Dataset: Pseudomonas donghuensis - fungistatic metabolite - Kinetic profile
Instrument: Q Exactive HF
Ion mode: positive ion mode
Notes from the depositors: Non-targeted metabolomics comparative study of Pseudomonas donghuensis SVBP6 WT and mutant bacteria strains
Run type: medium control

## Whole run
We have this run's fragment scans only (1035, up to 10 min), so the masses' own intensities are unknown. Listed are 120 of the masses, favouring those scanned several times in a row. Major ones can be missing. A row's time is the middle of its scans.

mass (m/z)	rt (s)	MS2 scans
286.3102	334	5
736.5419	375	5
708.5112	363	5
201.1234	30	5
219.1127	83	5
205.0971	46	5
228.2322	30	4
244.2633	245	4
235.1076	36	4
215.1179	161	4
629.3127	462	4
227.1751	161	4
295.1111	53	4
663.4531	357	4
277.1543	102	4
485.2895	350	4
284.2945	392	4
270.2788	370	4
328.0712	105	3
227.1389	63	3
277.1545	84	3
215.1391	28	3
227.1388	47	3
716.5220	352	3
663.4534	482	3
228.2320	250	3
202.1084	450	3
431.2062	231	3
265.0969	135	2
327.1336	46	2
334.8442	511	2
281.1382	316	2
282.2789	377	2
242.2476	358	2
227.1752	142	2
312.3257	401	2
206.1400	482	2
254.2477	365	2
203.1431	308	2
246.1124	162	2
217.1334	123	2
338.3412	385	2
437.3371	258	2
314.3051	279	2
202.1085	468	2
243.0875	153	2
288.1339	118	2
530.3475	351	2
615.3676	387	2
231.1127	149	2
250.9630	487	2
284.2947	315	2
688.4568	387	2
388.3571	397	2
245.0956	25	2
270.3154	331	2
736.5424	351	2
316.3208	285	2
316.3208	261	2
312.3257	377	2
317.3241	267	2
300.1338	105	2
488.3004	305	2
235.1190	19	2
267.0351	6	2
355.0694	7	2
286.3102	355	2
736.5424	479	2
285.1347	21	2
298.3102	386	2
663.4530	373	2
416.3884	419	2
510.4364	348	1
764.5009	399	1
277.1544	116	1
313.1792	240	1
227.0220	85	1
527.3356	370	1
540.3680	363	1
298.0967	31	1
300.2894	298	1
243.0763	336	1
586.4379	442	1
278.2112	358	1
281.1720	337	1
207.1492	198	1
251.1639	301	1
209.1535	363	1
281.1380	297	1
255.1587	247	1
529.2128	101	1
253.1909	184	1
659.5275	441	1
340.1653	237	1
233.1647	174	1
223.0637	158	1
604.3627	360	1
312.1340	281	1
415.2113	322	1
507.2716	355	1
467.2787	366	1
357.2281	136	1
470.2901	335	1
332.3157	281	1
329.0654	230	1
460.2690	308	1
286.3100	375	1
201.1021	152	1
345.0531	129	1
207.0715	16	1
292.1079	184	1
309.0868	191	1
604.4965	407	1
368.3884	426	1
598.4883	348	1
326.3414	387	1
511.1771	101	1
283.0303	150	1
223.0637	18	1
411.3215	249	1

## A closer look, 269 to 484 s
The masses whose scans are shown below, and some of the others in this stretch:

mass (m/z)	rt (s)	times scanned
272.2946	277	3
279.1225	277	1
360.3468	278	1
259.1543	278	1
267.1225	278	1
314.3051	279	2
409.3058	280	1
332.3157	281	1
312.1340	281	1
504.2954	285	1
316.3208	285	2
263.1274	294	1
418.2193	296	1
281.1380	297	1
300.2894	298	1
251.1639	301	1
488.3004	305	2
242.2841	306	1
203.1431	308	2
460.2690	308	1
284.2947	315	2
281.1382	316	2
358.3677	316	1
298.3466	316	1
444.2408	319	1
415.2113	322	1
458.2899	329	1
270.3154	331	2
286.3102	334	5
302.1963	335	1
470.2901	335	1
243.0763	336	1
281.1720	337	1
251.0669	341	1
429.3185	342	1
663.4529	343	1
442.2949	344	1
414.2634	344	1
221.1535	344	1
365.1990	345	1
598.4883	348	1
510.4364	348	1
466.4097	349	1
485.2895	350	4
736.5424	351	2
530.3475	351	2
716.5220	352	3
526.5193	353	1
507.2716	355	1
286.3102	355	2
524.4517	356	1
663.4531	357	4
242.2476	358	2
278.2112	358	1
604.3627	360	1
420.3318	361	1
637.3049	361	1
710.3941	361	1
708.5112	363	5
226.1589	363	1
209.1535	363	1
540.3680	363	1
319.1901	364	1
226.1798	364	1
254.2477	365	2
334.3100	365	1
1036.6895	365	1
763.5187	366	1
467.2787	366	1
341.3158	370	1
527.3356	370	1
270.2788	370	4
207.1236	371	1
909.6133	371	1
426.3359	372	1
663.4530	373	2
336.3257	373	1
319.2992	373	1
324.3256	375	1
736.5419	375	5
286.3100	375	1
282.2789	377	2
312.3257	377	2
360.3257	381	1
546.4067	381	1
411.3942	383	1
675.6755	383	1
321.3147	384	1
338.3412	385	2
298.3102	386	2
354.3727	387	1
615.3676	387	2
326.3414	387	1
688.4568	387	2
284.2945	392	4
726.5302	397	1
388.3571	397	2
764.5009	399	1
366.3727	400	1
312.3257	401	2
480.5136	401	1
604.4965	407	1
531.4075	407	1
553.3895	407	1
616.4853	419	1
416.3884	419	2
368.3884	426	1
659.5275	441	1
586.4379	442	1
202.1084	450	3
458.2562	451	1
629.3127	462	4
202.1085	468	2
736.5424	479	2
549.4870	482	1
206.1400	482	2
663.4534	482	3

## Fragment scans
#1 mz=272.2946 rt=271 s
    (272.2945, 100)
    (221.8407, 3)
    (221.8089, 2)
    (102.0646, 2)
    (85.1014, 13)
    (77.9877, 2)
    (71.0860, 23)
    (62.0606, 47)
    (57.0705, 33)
Assigned ions: 71.0860 C5H11+, 62.0606 C2H8NO+, 57.0705 C4H9+. Ion C17H38NO+, likely [M+H]+ of C17H37NO; structure open. Estimated probability 0.99.
Structure candidates for C17H37NO [M+H]+, most likely first: CCCCCCCCCCCCCC(C)NCCO (in silico) 12%; 2-pentadecoxyethanamine, CCCCCCCCCCCCCCCOCCN 10%; other 78%

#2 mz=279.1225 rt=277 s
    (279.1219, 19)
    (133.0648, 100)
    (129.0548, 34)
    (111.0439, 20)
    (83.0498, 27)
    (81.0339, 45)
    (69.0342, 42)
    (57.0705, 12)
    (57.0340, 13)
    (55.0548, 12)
Ion formula C15H19O5+; adduct and structure open. Estimated probability 1.00.

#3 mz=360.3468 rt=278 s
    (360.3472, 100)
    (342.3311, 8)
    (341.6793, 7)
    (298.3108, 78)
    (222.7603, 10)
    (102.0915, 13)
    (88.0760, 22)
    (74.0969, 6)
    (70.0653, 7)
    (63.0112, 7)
Peaks explained: 298.3108 C19H40NO+, 88.0760 C4H10NO+. Ion C21H46NO3+, likely [M+H]+ of C21H45NO3; structure open. Estimated probability 0.94. Likely class: Organonitrogen compounds.
Structure candidates for C21H45NO3 [M+H]+, most likely first: CCCCCCCCCCCCCCCN(CCO)CCOCCO (in silico) 22%; other 78%

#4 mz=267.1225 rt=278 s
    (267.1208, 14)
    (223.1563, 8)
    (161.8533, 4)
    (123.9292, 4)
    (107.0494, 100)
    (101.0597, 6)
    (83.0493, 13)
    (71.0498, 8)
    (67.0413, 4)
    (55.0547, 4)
Ion formula C14H19O5+; adduct and structure open. Estimated probability 0.99.

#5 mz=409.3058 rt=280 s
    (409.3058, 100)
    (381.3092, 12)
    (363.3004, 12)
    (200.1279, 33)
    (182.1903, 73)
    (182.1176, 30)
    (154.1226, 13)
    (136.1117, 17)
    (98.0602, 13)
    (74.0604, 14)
Assigned ions: 200.1279 C10H18NO3+, 182.1903 C12H24N+, 182.1176 C10H16NO2+, 136.1117 C9H14N+, 98.0602 C5H8NO+, 74.0604 C3H8NO+. Ion formula C23H41N2O4+; adduct and structure open. Estimated probability 0.93.

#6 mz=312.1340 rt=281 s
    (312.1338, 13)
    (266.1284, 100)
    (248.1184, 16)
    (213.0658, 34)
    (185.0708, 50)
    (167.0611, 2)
Assigned product ions: 266.1284 C16H16N3O+, 213.0658 C12H9N2O2+, 185.0708 C11H9N2O+. Ion C17H18N3O3+, likely [M+H]+ of C17H17N3O3; structure open. Estimated probability 1.00.
Structure candidates for C17H17N3O3 [M+H]+, most likely first: CC(C)C(NC(=O)c1cc2c(cn1)[nH]c1ccccc12)C(=O)O 31%; CC(C)C(NC(=O)c1nccc2c1[nH]c1ccccc12)C(=O)O (in silico) 9%; other 60%

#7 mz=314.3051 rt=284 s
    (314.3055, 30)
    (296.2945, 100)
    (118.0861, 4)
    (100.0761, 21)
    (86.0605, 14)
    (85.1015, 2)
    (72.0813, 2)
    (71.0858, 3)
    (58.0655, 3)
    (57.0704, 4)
Assigned product ions: 296.2945 C19H38NO+, 100.0761 C5H10NO+, 86.0605 C4H8NO+, 57.0704 C4H9+. Ion C19H40NO2+, likely [M+H]+ of C19H39NO2; structure open. Estimated probability 0.88.

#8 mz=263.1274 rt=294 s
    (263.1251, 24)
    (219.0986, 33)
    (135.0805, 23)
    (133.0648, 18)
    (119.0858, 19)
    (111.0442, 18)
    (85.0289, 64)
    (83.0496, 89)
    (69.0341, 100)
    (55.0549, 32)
Assigned product ions: 135.0805 C9H11O+, 119.0858 C9H11+, 85.0289 C4H5O2+, 83.0496 C5H7O+, 69.0341 C4H5O+, 55.0549 C4H7+. Ion formula C15H19O4+; adduct and structure open. Estimated probability 0.97.

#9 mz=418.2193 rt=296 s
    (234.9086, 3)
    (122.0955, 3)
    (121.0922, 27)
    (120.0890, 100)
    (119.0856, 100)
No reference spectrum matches. Candidate ion formulas, none certain: C19H36N3O3S2+ 0.09. Low-mass fragments fit 119.0856 C9H11+.

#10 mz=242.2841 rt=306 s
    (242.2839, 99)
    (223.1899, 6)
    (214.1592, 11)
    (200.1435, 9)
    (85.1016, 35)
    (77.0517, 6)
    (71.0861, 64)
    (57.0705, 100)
Fragments: 85.1016 C6H13+, 71.0861 C5H11+, 57.0705 C4H9+. Ion formula C16H36N+; adduct and structure open. Estimated probability 1.00.

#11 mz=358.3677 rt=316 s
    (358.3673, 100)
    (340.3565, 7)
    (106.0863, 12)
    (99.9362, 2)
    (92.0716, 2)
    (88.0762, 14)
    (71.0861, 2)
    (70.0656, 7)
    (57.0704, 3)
Fragment formulas: 340.3565 C22H46NO+, 71.0861 C5H11+, 57.0704 C4H9+. Ion formula C22H48NO2+; adduct and structure open. Estimated probability 1.00.

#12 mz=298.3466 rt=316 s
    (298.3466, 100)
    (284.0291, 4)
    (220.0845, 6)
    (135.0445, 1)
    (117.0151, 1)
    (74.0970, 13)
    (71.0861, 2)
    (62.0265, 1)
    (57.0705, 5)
Fragment formulas: 74.0970 C4H12N+, 71.0861 C5H11+, 57.0705 C4H9+. Ion formula C20H44N+; adduct and structure open. Estimated probability 1.00.

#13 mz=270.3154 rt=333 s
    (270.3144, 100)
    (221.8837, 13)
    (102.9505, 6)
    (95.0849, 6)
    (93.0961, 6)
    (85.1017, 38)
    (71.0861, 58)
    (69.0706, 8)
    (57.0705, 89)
Assigned product ions: 85.1017 C6H13+, 71.0861 C5H11+, 69.0706 C5H9+, 57.0705 C4H9+. Ion formula C18H40N+; adduct and structure open. Estimated probability 1.00.

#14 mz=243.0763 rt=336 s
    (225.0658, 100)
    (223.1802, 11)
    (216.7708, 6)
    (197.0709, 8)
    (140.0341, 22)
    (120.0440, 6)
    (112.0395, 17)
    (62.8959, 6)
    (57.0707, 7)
Fragment formulas: 225.0658 C13H9N2O2+, 140.0341 C6H6NO3+, 112.0395 C5H6NO2+. Ion C13H11N2O3+, likely [M+H]+ of C13H10N2O3; structure open. Estimated probability 0.98.
Structure candidates for C13H10N2O3 [M+H]+, most likely first: O=Cc1ccccc1NC(=O)c1ncccc1O (in silico) 11%; other 89%

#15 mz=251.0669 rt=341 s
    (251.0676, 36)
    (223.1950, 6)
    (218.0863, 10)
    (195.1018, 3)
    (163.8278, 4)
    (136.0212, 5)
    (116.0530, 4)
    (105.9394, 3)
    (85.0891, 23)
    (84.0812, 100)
Ion C12H15N2S2+, likely [M+H]+ of C12H14N2S2; structure open. Estimated probability 0.83. Likely class: Benzothiazoles.
Structure candidates for C12H14N2S2 [M+H]+, most likely first: 2-piperidin-1-ylsulfanyl-1,3-benzothiazole, c1ccc2sc(SN3CCCCC3)nc2c1 19%; other 81%

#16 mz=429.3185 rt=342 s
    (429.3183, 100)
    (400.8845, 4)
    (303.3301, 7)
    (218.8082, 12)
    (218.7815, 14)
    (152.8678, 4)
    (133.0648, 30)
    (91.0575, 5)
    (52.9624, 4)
Ion formula C22H46NaO6+; adduct and structure open. Another ion of the same compound would help confirm this.

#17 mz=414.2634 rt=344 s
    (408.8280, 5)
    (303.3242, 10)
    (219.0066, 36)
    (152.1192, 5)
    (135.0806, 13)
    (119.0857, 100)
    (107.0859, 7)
Fragment formulas: 135.0806 C9H11O+, 119.0857 C9H11+. Ion formula probably C25H36NO4+. Estimated probability 0.74.

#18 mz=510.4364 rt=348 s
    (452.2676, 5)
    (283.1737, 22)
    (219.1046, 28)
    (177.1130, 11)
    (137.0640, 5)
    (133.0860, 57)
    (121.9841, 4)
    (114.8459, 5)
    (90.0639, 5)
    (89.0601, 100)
Ion C27H60NO7+, likely [M+NH4]+ of C27H56O7; structure open. Estimated probability 0.92.
Structure candidates for C27H56O7 [M+NH4]+, most likely first: CCCCCCCCCCCCCCCOCCOCCOCCOCCOCCOCCO 36%; CCCCCCCCCCCCCC(C)OCCOCCOCCOCCOCCOCCO (in silico) 7%; other 57%

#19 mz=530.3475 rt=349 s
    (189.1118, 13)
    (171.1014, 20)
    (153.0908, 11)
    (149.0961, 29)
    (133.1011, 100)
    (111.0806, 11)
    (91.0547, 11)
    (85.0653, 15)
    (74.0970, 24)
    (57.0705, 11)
Fragment formulas: 171.1014 C9H15O3+, 149.0961 C10H13O+, 133.1011 C10H13+, 85.0653 C5H9O+. Ion formula C31H48NO6+; adduct and structure open. Estimated probability 0.97.

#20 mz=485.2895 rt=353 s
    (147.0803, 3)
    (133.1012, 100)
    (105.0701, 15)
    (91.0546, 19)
Assigned product ions: 133.1012 C10H13+, 105.0701 C8H9+, 91.0546 C7H7+. [M+H]+ of C29H40O6, probably CCCc1ccc(C2OC(C(O)CO)C3OC(c4ccc(CCC)cc4)OC(CCC)C3O2)cc1. Estimated probability 0.87.
Structure candidates for C29H40O6 [M+H]+, most likely first: CCCc1ccc(C2OC(C(O)CO)C3OC(c4ccc(CCC)cc4)OC(CCC)C3O2)cc1 87%; other 13%

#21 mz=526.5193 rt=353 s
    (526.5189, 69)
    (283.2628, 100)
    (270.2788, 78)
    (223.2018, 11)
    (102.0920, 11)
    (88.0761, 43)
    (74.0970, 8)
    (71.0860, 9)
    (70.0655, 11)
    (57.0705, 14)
Peaks explained: 283.2628 C18H35O2+, 270.2788 C17H36NO+, 71.0860 C5H11+, 57.0705 C4H9+. Ion formula C33H68NO3+; adduct and structure open. Estimated probability 0.98.

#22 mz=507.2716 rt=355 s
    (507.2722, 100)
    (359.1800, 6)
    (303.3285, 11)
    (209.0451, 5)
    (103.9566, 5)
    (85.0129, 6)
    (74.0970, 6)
Appears at about the same time as scan 20, and the two masses fit one molecule, C29H40O6, as [M+H]+ there and [M+Na]+ here. So this ion is probably C29H40NaO6+.

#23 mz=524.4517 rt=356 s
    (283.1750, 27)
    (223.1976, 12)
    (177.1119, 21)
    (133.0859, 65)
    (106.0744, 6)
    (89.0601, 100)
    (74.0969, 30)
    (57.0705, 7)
Ion formula C28H62NO7+; adduct and structure open. Estimated probability 0.94.

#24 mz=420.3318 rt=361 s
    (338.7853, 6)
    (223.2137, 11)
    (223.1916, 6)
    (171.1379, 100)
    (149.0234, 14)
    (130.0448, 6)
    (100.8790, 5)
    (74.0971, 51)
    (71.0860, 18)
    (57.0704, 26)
Assigned ions: 171.1379 C10H19O2+, 57.0704 C4H9+. Ion formula C22H46NO6+; adduct and structure open. Estimated probability 0.99.

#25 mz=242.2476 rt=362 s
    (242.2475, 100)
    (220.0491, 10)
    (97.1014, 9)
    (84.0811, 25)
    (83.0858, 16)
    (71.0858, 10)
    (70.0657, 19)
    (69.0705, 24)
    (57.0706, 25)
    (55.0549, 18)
Peaks explained: 84.0811 C5H10N+, 70.0657 C4H8N+, 69.0705 C5H9+, 57.0706 C4H9+. Ion C15H32NO+, likely [M+H]+ of C15H31NO; structure open. Estimated probability 0.92.

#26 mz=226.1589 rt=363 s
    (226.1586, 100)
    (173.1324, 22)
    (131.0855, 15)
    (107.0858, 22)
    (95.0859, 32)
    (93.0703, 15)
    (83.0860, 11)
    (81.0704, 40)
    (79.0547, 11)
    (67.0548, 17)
Fragment formulas: 107.0858 C8H11+, 95.0859 C7H11+, 81.0704 C6H9+. Ion formula C16H20N+; adduct and structure open. Estimated probability 1.00.

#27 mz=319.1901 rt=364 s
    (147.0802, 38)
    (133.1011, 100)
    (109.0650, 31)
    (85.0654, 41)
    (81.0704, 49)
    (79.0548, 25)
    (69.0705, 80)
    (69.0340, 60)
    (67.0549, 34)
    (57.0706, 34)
Assigned product ions: 133.1011 C10H13+, 69.0705 C5H9+, 69.0340 C4H5O+. Ion C19H27O4+, likely [M+H]+ of C19H26O4; structure open. Estimated probability 0.91.

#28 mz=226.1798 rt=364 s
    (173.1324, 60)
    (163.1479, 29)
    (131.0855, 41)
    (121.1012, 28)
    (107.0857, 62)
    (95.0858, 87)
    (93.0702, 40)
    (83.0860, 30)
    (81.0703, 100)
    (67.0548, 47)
Assigned product ions: 95.0858 C7H11+, 81.0703 C6H9+. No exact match. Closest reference: Brassylic acid, O=C(O)CCCCCCCCCCCC(=O)O ([M+H-H2O]+ 227.1642), shifted by -0.9840 (+HN -O). 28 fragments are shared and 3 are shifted. That gives C13H24NO2+. Most simply O replaced by NH (such as acid to amide), position undetermined. The formula is firmer than the structure.

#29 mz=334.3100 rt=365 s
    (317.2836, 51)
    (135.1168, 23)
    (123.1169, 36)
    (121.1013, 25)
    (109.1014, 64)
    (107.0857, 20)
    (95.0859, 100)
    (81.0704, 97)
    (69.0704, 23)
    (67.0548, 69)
Assigned product ions: 95.0859 C7H11+, 81.0704 C6H9+. Ion formula C22H40NO+; adduct and structure open. Estimated probability 1.00. Likely class: Fatty Acyls.

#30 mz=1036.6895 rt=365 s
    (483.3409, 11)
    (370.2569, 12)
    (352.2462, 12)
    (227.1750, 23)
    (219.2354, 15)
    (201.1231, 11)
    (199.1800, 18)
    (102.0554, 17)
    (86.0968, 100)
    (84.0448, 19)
Assigned product ions: 352.2462 C16H30N7O2+, 227.1750 C12H23N2O2+, 199.1800 C11H23N2O+, 102.0554 C4H8NO2+, 86.0968 C5H12N+, 84.0448 C4H6NO+. Ion C53H94N7O13+, likely [M+H]+ of C53H93N7O13; structure open. Estimated probability 0.99.

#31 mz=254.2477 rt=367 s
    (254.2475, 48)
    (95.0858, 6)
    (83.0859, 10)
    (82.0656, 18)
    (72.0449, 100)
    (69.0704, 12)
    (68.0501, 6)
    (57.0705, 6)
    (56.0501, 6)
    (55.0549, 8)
Assigned ions: 83.0859 C6H11+, 82.0656 C5H8N+, 72.0449 C3H6NO+, 69.0704 C5H9+. Ion C16H32NO+, likely [M+H]+ of C16H31NO; structure open. Estimated probability 0.94.
Structure candidates for C16H31NO [M+H]+, most likely first: CCCCCCCCCCCCCC=CC=NO (in silico) 21%; other 79%

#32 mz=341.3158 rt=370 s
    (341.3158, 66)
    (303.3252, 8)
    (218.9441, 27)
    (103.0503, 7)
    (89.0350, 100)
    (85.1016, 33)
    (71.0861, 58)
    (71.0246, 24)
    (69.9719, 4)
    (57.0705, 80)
Fragment formulas: 89.0350 C2H5N2O2+, 57.0705 C4H9+. Ion C20H41N2O2+, likely [M+H]+ of C20H40N2O2; structure open. Estimated probability 0.95.

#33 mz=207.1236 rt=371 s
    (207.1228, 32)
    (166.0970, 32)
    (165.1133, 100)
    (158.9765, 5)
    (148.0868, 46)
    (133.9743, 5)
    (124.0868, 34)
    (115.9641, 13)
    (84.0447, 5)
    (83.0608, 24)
Assigned product ions: 165.1133 C8H13N4+, 148.0868 C8H10N3+. Ion formula C10H15N4O+; adduct and structure open. Estimated probability 1.00.

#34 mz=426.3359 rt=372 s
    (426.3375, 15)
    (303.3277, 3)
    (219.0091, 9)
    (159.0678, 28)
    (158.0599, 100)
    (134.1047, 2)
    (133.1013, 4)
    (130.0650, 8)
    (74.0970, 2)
Fragments: 158.0599 C10H8NO+, 130.0650 C9H8N+. Ion formula C28H44NO2+; adduct and structure open. Estimated probability 0.98.

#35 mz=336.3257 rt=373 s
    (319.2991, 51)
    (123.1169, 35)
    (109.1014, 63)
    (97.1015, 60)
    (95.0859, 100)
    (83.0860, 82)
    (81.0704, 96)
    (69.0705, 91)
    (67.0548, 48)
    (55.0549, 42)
Peaks explained: 109.1014 C8H13+, 97.1015 C7H13+, 95.0859 C7H11+, 83.0860 C6H11+, 81.0704 C6H9+, 69.0705 C5H9+. A weak lead: FA 22:2 amide, C22H41NO, [M+H]+. Estimated probability 0.61.

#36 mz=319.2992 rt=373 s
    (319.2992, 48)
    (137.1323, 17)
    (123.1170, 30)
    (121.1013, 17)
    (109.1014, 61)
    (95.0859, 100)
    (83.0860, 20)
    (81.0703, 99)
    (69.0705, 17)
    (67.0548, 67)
Elutes with scan 35, and together they fit one molecule, C22H41NO, as [M+H]+ there and [M+H-NH3]+ here. The ion is then C22H39O+.

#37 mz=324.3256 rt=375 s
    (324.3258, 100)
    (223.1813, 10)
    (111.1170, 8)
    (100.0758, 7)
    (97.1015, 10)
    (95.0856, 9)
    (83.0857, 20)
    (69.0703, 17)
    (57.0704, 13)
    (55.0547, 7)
Ion formula C21H42NO+; adduct and structure open. Estimated probability 0.99.

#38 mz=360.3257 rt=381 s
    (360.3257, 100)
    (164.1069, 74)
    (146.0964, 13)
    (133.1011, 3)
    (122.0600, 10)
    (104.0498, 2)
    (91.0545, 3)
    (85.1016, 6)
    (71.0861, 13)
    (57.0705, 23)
Ion formula C24H42NO+; adduct and structure open. Estimated probability 0.99.

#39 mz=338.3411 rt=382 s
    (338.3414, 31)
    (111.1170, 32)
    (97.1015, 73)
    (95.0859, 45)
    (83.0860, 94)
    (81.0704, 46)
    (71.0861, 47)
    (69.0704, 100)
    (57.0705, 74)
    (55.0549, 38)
Peaks explained: 83.0860 C6H11+, 69.0704 C5H9+, 57.0705 C4H9+. Ion formula C22H44NO+; adduct and structure open. Possibly formed in the source. Estimated probability 1.00.

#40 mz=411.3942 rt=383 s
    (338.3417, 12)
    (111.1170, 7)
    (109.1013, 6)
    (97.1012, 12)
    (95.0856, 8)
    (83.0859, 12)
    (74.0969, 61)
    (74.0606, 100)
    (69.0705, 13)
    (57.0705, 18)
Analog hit: FA 22:1 amide of putrescine | [M+H]+ | delta +1.9793 | +O -CH2. 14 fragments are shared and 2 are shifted. Ion C25H51N2O2+, neutral C25H50N2O2. The formula is firmer than the structure.

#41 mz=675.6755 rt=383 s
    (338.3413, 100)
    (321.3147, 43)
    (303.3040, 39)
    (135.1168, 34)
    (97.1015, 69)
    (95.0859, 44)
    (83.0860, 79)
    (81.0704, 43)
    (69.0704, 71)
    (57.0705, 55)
Fragments: 338.3413 C22H44NO+, 97.1015 C7H13+, 83.0860 C6H11+, 69.0704 C5H9+. Ion formula C44H87N2O2+; adduct and structure open. Estimated probability 0.99.

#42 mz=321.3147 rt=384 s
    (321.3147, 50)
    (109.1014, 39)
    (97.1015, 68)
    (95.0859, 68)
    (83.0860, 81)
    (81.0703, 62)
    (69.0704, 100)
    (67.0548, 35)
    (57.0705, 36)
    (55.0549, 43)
Assigned product ions: 97.1015 C7H13+, 83.0860 C6H11+, 69.0704 C5H9+. Ion formula C22H41O+; adduct and structure open. Possibly formed in the source. Estimated probability 1.00.

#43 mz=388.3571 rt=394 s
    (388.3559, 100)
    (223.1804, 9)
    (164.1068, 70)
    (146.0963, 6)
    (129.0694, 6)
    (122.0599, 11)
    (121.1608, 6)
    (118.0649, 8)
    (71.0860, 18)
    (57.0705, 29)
Assigned ions: 164.1068 C10H14NO+, 129.0694 C10H9+, 122.0599 C7H8NO+, 118.0649 C8H8N+, 71.0860 C5H11+, 57.0705 C4H9+. Ion C26H46NO+, likely [M+H]+ of C26H45NO; structure open. Estimated probability 0.72.

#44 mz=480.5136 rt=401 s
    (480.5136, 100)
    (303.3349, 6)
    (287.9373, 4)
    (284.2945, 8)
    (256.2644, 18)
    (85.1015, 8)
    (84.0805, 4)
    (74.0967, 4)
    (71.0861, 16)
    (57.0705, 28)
Fragments: 256.2644 C16H34NO+, 57.0705 C4H9+. Ion C32H66NO+, likely [M+H]+ of C32H65NO; structure open. Estimated probability 0.84.

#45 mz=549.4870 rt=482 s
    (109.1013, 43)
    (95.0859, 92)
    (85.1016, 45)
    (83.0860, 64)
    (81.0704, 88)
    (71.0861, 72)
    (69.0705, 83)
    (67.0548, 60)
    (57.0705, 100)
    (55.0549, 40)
Assigned ions: 95.0859 C7H11+, 83.0860 C6H11+, 81.0704 C6H9+, 71.0861 C5H11+, 69.0705 C5H9+, 57.0705 C4H9+. Ion C35H65O4+, likely [M+H-H2O]+ of C35H66O5; structure open. Estimated probability 0.97. Likely class: Glycerolipids.

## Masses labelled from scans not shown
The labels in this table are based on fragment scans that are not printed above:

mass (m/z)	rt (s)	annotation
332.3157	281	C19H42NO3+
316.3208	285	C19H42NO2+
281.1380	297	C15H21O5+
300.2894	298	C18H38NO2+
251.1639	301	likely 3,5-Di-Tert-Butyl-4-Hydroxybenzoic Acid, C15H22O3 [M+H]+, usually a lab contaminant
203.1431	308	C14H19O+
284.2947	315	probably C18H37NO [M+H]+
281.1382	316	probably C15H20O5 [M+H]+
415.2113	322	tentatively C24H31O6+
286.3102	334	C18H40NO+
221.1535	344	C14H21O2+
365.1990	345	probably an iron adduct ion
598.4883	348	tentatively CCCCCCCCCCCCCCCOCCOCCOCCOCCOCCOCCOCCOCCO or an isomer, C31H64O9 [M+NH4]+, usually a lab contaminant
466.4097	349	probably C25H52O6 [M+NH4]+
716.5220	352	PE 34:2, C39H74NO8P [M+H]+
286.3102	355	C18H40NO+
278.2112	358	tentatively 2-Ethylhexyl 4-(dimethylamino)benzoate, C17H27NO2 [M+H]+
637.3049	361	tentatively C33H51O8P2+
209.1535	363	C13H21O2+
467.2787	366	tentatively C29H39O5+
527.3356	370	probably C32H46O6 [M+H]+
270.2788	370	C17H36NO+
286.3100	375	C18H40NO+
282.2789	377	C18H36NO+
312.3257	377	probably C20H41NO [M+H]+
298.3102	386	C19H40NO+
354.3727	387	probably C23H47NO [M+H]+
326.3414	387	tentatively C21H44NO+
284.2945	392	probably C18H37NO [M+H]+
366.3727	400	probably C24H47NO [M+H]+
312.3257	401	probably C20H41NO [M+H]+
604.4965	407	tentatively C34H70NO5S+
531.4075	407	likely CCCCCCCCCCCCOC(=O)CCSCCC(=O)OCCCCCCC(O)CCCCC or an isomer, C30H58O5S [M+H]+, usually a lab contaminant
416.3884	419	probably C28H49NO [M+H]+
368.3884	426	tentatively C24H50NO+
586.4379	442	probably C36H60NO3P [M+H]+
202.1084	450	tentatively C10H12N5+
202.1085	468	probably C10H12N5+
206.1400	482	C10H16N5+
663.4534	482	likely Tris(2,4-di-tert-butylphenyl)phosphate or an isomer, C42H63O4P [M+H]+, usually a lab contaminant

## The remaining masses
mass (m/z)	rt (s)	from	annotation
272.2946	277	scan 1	probably C17H37NO [M+H]+
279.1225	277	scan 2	C15H19O5+
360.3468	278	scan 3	probably C21H45NO3 [M+H]+
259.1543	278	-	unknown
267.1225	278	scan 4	C14H19O5+
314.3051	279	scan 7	probably C19H39NO2 [M+H]+
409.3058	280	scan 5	C23H41N2O4+
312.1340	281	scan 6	probably C17H17N3O3 [M+H]+
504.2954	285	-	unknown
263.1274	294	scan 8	C15H19O4+
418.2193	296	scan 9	unknown
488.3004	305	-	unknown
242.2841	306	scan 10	C16H36N+
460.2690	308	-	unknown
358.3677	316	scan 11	C22H48NO2+
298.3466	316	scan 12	C20H44N+
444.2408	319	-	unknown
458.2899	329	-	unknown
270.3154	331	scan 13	C18H40N+
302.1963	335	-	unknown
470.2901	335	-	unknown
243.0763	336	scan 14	probably C13H10N2O3 [M+H]+
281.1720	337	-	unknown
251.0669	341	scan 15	probably C12H14N2S2 [M+H]+
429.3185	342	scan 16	probably C22H46NaO6+
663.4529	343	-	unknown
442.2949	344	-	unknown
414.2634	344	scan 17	tentatively C25H36NO4+
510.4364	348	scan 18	probably C27H56O7 [M+NH4]+
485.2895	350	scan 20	likely CCCc1ccc(C2OC(C(O)CO)C3OC(c4ccc(CCC)cc4)OC(CCC)C3O2)cc1, C29H40O6 [M+H]+
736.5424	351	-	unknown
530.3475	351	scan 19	C31H48NO6+
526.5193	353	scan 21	C33H68NO3+
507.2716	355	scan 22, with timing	probably [M+Na]+ of the molecule that gives 485.2895 (C29H40O6)
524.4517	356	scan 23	C28H62NO7+
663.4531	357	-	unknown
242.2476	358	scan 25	probably C15H31NO [M+H]+
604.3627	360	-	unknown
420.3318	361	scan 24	C22H46NO6+
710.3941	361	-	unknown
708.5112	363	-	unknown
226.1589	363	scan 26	C16H20N+
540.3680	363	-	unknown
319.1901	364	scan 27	probably C19H26O4 [M+H]+
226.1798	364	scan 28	C13H24NO2+
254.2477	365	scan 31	probably C16H31NO [M+H]+
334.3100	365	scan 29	C22H40NO+
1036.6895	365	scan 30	probably C53H93N7O13 [M+H]+
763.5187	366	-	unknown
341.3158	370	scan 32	probably C20H40N2O2 [M+H]+
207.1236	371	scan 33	C10H15N4O+
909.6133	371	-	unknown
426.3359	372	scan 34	C28H44NO2+
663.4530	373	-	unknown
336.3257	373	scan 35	tentatively FA 22:2 amide, C22H41NO [M+H]+, usually a lab contaminant
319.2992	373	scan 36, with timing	probably [M+H-NH3]+ of the molecule that gives 336.3257 (tentatively FA 22:2 amide), usually a lab contaminant
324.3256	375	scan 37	C21H42NO+
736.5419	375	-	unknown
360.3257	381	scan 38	C24H42NO+
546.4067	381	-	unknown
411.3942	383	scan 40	probably C25H50N2O2 [M+H]+
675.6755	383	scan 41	C44H87N2O2+
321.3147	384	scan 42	C22H41O+
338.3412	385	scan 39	C22H44NO+
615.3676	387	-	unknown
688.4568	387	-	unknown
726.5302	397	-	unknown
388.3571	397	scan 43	probably C26H45NO [M+H]+
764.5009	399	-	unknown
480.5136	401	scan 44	probably C32H65NO [M+H]+
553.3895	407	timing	probably [M+Na]+ of the molecule that gives 531.4075 (likely CCCCCCCCCCCCOC(=O)CCSCCC(=O)OCCCCCCC(O)CCCCC or an isomer), usually a lab contaminant
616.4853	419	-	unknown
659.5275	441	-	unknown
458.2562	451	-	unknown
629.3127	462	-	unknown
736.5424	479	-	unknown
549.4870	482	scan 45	probably C35H66O5 [M+H-H2O]+

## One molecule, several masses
- At 350 s, 2 masses probably come from one molecule, likely CCCc1ccc(C2OC(C(O)CO)C3OC(c4ccc(CCC)cc4)OC(CCC)C3O2)cc1 (C29H40O6): 485.2895 [M+H]+ and 507.2716 [M+Na]+.
- At 373 s, 2 masses probably come from one molecule, tentatively FA 22:2 amide (C22H41NO), usually a lab contaminant: 336.3257 [M+H]+ and 319.2992 [M+H-NH3]+.
- At 407 s, 2 masses probably come from one molecule, likely CCCCCCCCCCCCOC(=O)CCSCCC(=O)OCCCCCCC(O)CCCCC or an isomer (C30H58O5S), usually a lab contaminant: 531.4075 [M+H]+ and 553.3895 [M+Na]+.